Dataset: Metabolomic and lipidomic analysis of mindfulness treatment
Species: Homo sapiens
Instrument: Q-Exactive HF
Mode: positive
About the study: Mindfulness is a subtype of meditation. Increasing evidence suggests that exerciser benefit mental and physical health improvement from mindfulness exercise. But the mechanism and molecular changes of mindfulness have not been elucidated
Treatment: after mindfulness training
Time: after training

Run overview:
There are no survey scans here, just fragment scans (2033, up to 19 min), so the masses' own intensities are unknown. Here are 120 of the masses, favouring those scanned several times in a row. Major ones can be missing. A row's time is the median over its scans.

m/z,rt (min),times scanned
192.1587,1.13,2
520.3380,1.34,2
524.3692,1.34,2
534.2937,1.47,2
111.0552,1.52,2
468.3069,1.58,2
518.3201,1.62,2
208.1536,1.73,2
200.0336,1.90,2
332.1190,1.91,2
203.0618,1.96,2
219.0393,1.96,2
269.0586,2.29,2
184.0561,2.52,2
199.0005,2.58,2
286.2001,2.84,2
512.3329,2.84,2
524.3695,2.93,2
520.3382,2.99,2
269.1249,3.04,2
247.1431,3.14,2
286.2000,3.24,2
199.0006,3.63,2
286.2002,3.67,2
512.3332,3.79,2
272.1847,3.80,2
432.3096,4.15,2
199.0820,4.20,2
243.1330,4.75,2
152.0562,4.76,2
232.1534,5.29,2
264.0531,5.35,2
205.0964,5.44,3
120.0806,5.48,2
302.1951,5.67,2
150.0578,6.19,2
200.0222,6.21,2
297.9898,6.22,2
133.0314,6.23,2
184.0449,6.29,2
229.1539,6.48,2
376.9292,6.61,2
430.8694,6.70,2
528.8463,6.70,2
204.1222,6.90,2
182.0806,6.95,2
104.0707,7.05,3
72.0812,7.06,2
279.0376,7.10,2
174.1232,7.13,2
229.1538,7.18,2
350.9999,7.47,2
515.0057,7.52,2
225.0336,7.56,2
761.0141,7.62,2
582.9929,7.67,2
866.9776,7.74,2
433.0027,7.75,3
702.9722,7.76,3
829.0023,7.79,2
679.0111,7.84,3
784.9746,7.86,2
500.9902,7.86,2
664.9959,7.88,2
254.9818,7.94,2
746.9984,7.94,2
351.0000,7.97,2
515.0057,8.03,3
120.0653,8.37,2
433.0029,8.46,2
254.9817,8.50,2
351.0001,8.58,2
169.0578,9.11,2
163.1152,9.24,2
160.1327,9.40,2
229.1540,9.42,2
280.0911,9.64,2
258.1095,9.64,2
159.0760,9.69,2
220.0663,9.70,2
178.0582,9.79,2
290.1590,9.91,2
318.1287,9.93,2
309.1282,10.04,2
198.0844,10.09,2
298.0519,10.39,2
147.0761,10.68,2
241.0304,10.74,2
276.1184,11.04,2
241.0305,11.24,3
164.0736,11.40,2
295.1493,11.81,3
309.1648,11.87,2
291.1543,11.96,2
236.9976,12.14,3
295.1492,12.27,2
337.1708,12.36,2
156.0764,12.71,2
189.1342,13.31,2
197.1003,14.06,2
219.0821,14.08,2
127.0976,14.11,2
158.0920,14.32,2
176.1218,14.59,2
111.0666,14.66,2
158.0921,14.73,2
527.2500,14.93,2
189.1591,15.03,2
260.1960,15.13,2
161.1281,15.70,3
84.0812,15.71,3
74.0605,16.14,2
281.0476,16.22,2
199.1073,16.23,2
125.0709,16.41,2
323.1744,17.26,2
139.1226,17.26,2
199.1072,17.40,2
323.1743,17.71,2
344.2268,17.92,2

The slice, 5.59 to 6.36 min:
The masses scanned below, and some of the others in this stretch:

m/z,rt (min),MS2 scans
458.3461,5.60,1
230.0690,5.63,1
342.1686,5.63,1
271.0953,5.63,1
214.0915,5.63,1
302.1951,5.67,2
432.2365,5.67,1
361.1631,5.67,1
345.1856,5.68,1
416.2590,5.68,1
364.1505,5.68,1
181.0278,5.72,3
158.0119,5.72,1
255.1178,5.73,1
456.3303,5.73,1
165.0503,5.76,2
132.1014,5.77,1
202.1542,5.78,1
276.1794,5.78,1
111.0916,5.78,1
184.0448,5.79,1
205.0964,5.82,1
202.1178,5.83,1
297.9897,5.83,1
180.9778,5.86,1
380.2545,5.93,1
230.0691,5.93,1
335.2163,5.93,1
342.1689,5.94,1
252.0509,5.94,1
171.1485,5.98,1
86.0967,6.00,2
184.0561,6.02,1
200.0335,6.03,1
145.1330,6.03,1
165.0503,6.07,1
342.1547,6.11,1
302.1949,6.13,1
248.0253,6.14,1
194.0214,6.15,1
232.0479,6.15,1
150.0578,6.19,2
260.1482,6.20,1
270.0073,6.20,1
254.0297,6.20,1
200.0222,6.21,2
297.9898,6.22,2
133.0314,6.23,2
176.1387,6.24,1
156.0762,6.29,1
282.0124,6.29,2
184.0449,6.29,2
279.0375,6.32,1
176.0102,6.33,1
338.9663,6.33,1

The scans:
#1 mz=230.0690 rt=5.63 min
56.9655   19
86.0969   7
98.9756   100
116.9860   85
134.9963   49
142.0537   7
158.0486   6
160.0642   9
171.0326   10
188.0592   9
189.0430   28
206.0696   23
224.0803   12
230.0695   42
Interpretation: Probably not a sample metabolite as such: calcium adduct ion, CaC8H16NO4+.

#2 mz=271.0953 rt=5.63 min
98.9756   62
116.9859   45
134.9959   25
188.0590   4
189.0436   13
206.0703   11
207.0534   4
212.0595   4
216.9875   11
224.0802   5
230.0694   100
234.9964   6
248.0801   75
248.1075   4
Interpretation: Probably not a sample metabolite as such: calcium adduct ion, CaC10H19N2O4+.

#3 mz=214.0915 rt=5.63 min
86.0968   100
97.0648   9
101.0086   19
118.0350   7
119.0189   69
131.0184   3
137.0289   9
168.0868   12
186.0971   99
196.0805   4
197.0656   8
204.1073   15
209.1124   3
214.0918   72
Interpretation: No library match. No confident formula. Losses from the precursor: CO to 186.0971, CH2O2 to 168.0868. Fragments with one fitting formula: 97.0648 C6H9O+, 86.0968 C5H12N+. Often a marker: 86.0968 (leucine or isoleucine immonium); isomers are possible.

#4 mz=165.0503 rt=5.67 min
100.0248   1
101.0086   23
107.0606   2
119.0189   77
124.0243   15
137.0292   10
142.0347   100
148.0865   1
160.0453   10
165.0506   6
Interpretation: Probably not a sample metabolite as such: magnesium adduct ion, MgC6H9N2O2+.

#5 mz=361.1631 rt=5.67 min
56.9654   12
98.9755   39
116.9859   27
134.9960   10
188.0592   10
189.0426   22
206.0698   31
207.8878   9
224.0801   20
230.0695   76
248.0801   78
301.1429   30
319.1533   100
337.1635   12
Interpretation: Probably not a sample metabolite as such: calcium adduct ion, CaC14H29N2O6+.

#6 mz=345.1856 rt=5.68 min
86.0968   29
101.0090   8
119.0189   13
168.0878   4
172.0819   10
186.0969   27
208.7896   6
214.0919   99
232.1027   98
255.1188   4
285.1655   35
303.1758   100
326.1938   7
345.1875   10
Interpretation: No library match. No confident formula. Losses from the precursor: C2H2O to 303.1758, C2H4O2 to 285.1655. Fragments with one fitting formula: 86.0968 C5H12N+. Often a marker: 86.0968 (leucine or isoleucine immonium); isomers are possible.

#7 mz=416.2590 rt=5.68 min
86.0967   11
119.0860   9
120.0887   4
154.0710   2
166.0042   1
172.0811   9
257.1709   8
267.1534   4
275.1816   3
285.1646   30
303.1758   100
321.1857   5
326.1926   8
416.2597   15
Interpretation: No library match. No confident formula. Fragments with one fitting formula: 119.0860 C9H11+, 86.0967 C5H12N+.

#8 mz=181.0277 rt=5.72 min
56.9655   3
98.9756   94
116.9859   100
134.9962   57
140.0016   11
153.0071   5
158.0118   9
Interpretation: Likely inorganic or metal-containing ion.

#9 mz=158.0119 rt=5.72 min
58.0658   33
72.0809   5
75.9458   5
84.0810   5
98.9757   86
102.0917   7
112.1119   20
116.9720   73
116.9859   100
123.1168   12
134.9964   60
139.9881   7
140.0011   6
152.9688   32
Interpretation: Likely inorganic or metal-containing ion.

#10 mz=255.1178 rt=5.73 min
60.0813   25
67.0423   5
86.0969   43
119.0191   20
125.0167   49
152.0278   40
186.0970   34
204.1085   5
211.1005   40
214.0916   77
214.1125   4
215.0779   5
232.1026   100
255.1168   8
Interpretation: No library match. No confident formula. Fragments with one fitting formula: 86.0969 C5H12N+, 60.0813 C3H10N+. Often a marker: 86.0969 (leucine or isoleucine immonium); isomers are possible.

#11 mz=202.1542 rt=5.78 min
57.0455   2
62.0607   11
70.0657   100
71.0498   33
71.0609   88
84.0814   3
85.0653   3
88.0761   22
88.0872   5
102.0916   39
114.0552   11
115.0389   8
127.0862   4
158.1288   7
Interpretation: Likely formula C9H19N3O2 ([M+H]+, ion C9H20N3O2+).
Assigned peaks: 62.0607 C2H8NO+; 70.0657 C4H8N+; 71.0498 C4H7O+; 71.0609 C3H7N2+; 88.0761 C4H10NO+; 88.0872 C3H10N3+; 102.0916 C5H12NO+; 114.0552 C5H8NO2+ loss of C4H12N2; 127.0862 C6H11N2O+ loss of C3H9NO; 158.1288 C7H16N3O+ loss of C2H4O

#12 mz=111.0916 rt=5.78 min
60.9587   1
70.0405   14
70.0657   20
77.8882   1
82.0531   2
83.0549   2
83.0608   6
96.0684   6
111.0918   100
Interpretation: Ion formula probably C6H11N2+.
Assigned peaks: 70.0657 C4H8N+ loss of C2H3N; 83.0608 C4H7N2+ loss of C2H4; 111.0918 C6H11N2+ precursor

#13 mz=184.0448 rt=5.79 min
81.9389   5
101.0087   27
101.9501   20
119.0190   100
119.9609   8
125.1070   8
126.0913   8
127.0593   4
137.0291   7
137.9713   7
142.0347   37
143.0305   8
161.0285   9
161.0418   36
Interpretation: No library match. No confident formula. Losses from the precursor: C2H2O to 142.0347.

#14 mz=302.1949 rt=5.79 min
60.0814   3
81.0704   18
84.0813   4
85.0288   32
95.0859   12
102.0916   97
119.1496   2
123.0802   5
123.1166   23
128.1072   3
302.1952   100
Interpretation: Likely formula C15H27NO5 ([M+H]+, ion C15H28NO5+).
Ranked candidates for C15H27NO5 [M+H]+: CC1(C)CC(OC(=O)CCC(=O)O)CC(C)(C)N1CCO (0.58); CC1(C)CC(O)CC(C)(C)N1CCOC(=O)CCC(=O)O (0.05); CCON1C(C)(C)CC(OC(=O)CCC(=O)O)CC1(C)C (0.04); CC(O)N1C(C)(C)CC(OC(=O)CCC(=O)O)CC1(C)C (0.03); something else (0.30)
Assigned peaks: 81.0704 C6H9+; 84.0813 C5H10N+; 85.0288 C4H5O2+; 95.0859 C7H11+; 102.0916 C5H12NO+; 123.0802 C8H11O+; 123.1166 C9H15+; 302.1952 C15H28NO5+ precursor

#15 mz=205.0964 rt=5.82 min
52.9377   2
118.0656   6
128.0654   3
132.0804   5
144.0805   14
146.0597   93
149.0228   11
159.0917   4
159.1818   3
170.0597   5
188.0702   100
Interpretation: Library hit: Tryptophan; C11H12N2O2; [M+H]+; NC(Cc1c[nH]c2ccccc12)C(=O)O. Ambiguous: O=C(O)CNCc1c[nH]c2ccccc12 fits too. (Organoheterocyclic compounds / Indoles and derivatives).
Assigned peaks: 118.0656 C8H8N+ loss of C3H5NO2; 132.0804 C9H10N+ loss of C2H3NO2; 144.0805 C10H10N+ loss of CH3NO2; 146.0597 C9H8NO+ loss of C2H5NO; 159.0917 C10H11N2+ loss of CH2O2; 170.0597 C11H8NO+ loss of H2O + NH3; 188.0702 C11H10NO2+ loss of NH3

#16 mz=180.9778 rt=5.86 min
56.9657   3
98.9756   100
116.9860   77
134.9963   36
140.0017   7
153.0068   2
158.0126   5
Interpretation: Likely inorganic or metal-containing ion.

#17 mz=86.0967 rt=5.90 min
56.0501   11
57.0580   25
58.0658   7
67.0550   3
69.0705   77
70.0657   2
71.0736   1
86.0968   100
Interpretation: Likely formula C5H11N ([M+H]+, ion C5H12N+).
Assigned peaks: 56.0501 C3H6N+ loss of C2H6; 58.0658 C3H8N+ loss of C2H4; 69.0705 C5H9+ loss of NH3; 86.0968 C5H12N+ precursor

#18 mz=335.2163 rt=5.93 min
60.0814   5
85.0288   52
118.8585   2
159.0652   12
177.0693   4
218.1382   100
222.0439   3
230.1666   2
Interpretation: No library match. Ranked ion formulas (unconfirmed): C15H31N2O6+ 0.75. The first would be C15H30N2O6 as [M+H]+. Assuming C15H31N2O6+: fragments: 218.1382 C10H20NO4+, 159.0652 C7H11O4+, 85.0288 C4H5O2+, 60.0814 C3H10N+.

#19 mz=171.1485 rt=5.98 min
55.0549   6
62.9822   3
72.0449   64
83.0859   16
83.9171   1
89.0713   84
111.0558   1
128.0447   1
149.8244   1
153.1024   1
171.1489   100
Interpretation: Likely formula C9H18N2O ([M+H]+, ion C9H19N2O+).
Ranked candidates for C9H18N2O [M+H]+: 3-Cyclohexyl-1,1-dimethylurea, CN(C)C(=O)NC1CCCCC1 (0.28); something else (0.72)
Assigned peaks: 55.0549 C4H7+; 72.0449 C3H6NO+ loss of C6H13N; 83.0859 C6H11+ loss of C3H8N2O; 89.0713 C3H9N2O+ loss of C6H10; 171.1489 C9H19N2O+ precursor

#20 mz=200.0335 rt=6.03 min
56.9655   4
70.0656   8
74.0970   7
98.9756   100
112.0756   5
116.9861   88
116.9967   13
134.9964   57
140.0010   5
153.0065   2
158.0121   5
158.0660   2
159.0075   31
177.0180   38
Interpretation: Probably not a sample metabolite as such: calcium adduct ion, CaC5H10N3O3+.

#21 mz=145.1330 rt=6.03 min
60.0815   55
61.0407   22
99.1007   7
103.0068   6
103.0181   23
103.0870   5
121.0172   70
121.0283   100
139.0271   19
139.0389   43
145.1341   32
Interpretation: Ion formula probably C7H17N2O+. Some main peaks are unassigned, so the spectrum may be mixed.

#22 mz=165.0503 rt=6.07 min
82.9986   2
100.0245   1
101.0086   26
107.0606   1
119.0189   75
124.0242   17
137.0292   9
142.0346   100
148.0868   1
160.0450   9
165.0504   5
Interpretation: Probably not a sample metabolite as such: magnesium adduct ion, MgC6H9N2O2+.

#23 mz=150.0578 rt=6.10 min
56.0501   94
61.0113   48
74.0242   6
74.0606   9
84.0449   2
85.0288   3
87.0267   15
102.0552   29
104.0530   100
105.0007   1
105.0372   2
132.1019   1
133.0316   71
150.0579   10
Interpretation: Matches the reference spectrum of Methionine. Formula C5H11NO2S, ion [M+H]+, structure CSCCC(N)C(=O)O. Belongs to Organic acids and derivatives > Carboxylic acids and derivatives.
Assigned peaks: 56.0501 C3H6N+ loss of C2H6O2S; 61.0113 C2H5S+ loss of C3H7NO2; 74.0242 C2H4NO2+ loss of C3H8S; 74.0606 C3H8NO+ loss of C2H4OS; 84.0449 C4H6NO+; 85.0288 C4H5O2+; 87.0267 C4H7S+ loss of CH5NO2; 102.0552 C4H8NO2+ loss of CH4S; 104.0530 C4H10NS+ loss of CH2O2; 105.0372 C4H9OS+ loss of CH3NO; 133.0316 C5H9O2S+ loss of NH3; 150.0579 C5H12NO2S+ precursor

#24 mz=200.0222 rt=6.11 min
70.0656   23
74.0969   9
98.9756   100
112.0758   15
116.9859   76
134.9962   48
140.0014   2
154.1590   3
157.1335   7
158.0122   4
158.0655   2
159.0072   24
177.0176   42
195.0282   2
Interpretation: Likely inorganic or metal-containing ion.

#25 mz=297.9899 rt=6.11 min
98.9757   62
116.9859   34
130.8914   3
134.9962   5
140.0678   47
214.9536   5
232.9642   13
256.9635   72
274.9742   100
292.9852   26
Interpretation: Likely inorganic or metal-containing ion.

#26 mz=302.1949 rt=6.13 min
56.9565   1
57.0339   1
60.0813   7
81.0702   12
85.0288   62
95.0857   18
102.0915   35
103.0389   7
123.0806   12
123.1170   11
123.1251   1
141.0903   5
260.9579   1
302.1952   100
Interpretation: CAR 8:1;O, C15H27NO5, [M+H]+; acylcarnitine by its class-specific fragments.
Assigned peaks: 60.0813 C3H10N+; 81.0702 C6H9+; 85.0288 C4H5O2+; 95.0857 C7H11+; 102.0915 C5H12NO+; 103.0389 C4H7O3+; 123.0806 C8H11O+; 123.1170 C9H15+; 141.0903 C8H13O2+; 302.1952 C15H28NO5+ precursor

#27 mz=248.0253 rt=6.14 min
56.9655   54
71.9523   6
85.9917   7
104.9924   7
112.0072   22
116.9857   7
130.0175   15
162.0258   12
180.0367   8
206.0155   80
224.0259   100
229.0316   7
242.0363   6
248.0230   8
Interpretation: Probably not a sample metabolite as such: calcium adduct ion, CaC7H14NO4S+.

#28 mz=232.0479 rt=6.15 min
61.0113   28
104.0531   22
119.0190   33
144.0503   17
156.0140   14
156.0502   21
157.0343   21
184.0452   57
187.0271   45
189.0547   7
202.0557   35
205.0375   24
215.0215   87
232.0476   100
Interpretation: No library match. Ranked ion formulas (unconfirmed): C5H14NO7S+ 0.86. Assuming C5H14NO7S+: fragment formulas: 215.0215 C5H11O7S+, 187.0271 C4H11O6S+, 184.0452 C4H10NO7+, 156.0502 C3H10NO6+, 156.0140 C2H6NO7+, 61.0113 C2H5S+. Losses from the precursor: NH3 to 215.0215, HCN to 205.0375, CH3NO to 187.0271, CH4S to 184.0452.

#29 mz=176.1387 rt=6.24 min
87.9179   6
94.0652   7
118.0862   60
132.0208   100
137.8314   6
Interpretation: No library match. No confident formula. Fragments with one fitting formula: 118.0862 C5H12NO2+.

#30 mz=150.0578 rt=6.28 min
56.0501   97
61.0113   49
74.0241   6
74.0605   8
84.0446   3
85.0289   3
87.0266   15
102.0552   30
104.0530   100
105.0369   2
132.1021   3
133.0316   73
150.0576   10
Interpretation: [M+H]+ of Methionine (C5H11NO2S); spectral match. CSCCC(N)C(=O)O Stereochemistry is not determined. (Organic acids and derivatives > Carboxylic acids and derivatives).
Assigned peaks: 56.0501 C3H6N+ loss of C2H6O2S; 61.0113 C2H5S+ loss of C3H7NO2; 74.0241 C2H4NO2+ loss of C3H8S; 74.0605 C3H8NO+ loss of C2H4OS; 84.0446 C4H6NO+; 85.0289 C4H5O2+; 87.0266 C4H7S+ loss of CH5NO2; 102.0552 C4H8NO2+ loss of CH4S; 104.0530 C4H10NS+ loss of CH2O2; 105.0369 C4H9OS+ loss of CH3NO; 133.0316 C5H9O2S+ loss of NH3; 150.0576 C5H12NO2S+ precursor

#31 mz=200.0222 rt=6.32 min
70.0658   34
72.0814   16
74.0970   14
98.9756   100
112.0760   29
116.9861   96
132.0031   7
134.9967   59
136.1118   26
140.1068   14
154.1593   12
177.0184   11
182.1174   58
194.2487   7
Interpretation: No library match. No confident formula.

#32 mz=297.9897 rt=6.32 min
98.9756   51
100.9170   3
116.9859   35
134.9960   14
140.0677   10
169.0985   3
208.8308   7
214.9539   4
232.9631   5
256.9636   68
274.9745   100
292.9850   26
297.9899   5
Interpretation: Likely inorganic or metal-containing ion.

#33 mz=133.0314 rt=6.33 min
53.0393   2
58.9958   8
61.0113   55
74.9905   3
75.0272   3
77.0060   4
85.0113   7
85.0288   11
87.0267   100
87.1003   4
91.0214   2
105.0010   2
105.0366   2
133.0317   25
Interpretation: This mass peaks at the same time as that of scan 23, and together they fit one molecule, C5H11NO2S, as [M+H]+ there and [M+H-NH3]+ here. So this ion is probably C5H9O2S+.
Assigned peaks: 58.9958 C2H3S+ loss of C3H6O2; 61.0113 C2H5S+ loss of C3H4O2; 85.0113 C4H5S+ loss of CH4O2; 85.0288 C4H5O2+ loss of CH4S; 87.0267 C4H7S+ loss of CH2O2; 133.0317 C5H9O2S+ precursor

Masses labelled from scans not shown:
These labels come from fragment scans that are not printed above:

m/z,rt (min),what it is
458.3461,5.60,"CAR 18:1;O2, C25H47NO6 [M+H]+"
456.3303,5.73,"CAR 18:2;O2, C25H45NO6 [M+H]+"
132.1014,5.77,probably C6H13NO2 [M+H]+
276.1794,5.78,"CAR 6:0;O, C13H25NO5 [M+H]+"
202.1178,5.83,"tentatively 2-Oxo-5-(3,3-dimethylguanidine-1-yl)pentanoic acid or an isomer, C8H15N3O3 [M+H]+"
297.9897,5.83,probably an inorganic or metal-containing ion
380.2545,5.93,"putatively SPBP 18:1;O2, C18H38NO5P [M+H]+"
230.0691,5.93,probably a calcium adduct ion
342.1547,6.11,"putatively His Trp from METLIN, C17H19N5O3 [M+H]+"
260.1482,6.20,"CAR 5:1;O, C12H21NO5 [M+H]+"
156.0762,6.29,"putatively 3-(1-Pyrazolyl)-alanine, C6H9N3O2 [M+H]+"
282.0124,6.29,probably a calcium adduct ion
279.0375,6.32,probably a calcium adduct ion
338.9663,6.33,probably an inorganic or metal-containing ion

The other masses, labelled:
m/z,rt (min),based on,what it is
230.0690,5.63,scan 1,probably a calcium adduct ion
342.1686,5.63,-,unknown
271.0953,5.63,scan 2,probably a calcium adduct ion
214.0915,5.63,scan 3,unknown
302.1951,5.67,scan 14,probably C15H27NO5 [M+H]+
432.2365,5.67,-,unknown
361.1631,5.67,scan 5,probably a calcium adduct ion
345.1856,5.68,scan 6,unknown
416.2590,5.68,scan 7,unknown
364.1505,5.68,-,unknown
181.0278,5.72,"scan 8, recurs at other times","probably an inorganic or metal-containing ion (perhaps background, or a peak's tail)"
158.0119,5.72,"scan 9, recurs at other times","probably an inorganic or metal-containing ion (perhaps background, or a peak's tail)"
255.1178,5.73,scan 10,unknown
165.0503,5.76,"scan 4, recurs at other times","probably a magnesium adduct ion (perhaps background, or a peak's tail)"
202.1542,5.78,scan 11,probably C9H19N3O2 [M+H]+
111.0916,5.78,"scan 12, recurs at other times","tentatively C6H11N2+ (perhaps background, or a peak's tail)"
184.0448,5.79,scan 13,unknown
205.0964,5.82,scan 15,"putatively Tryptophan or an isomer, C11H12N2O2 [M+H]+"
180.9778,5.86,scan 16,probably an inorganic or metal-containing ion
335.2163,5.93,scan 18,unknown
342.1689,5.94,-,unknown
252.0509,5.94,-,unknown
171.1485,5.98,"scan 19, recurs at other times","probably C9H18N2O [M+H]+ (perhaps background, or a peak's tail)"
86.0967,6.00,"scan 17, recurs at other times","probably C5H11N [M+H]+ (perhaps background, or a peak's tail)"
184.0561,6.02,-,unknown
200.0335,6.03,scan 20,probably a calcium adduct ion
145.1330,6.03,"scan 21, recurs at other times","tentatively C7H17N2O+ (the spectrum may be mixed) (perhaps background, or a peak's tail)"
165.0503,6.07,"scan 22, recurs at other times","probably a magnesium adduct ion (perhaps background, or a peak's tail)"
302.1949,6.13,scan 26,"CAR 8:1;O, C15H27NO5 [M+H]+"
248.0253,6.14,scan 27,probably a calcium adduct ion
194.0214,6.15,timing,probably [M+2Na-H]+ of the molecule that gives 150.0578 (putatively Methionine)
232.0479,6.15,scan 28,unknown
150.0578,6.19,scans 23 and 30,"putatively Methionine, C5H11NO2S [M+H]+"
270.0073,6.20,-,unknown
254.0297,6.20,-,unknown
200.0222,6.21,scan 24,probably an inorganic or metal-containing ion
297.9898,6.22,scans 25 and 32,probably an inorganic or metal-containing ion
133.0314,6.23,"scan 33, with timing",probably [M+H-NH3]+ of the molecule that gives 150.0578 (putatively Methionine)
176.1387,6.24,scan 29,unknown
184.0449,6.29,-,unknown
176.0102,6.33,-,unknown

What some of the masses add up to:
- At 6.19 min, 3 masses probably come from one molecule, putatively Methionine (C5H11NO2S): 150.0578 [M+H]+, 194.0214 [M+2Na-H]+ and 133.0314 [M+H-NH3]+.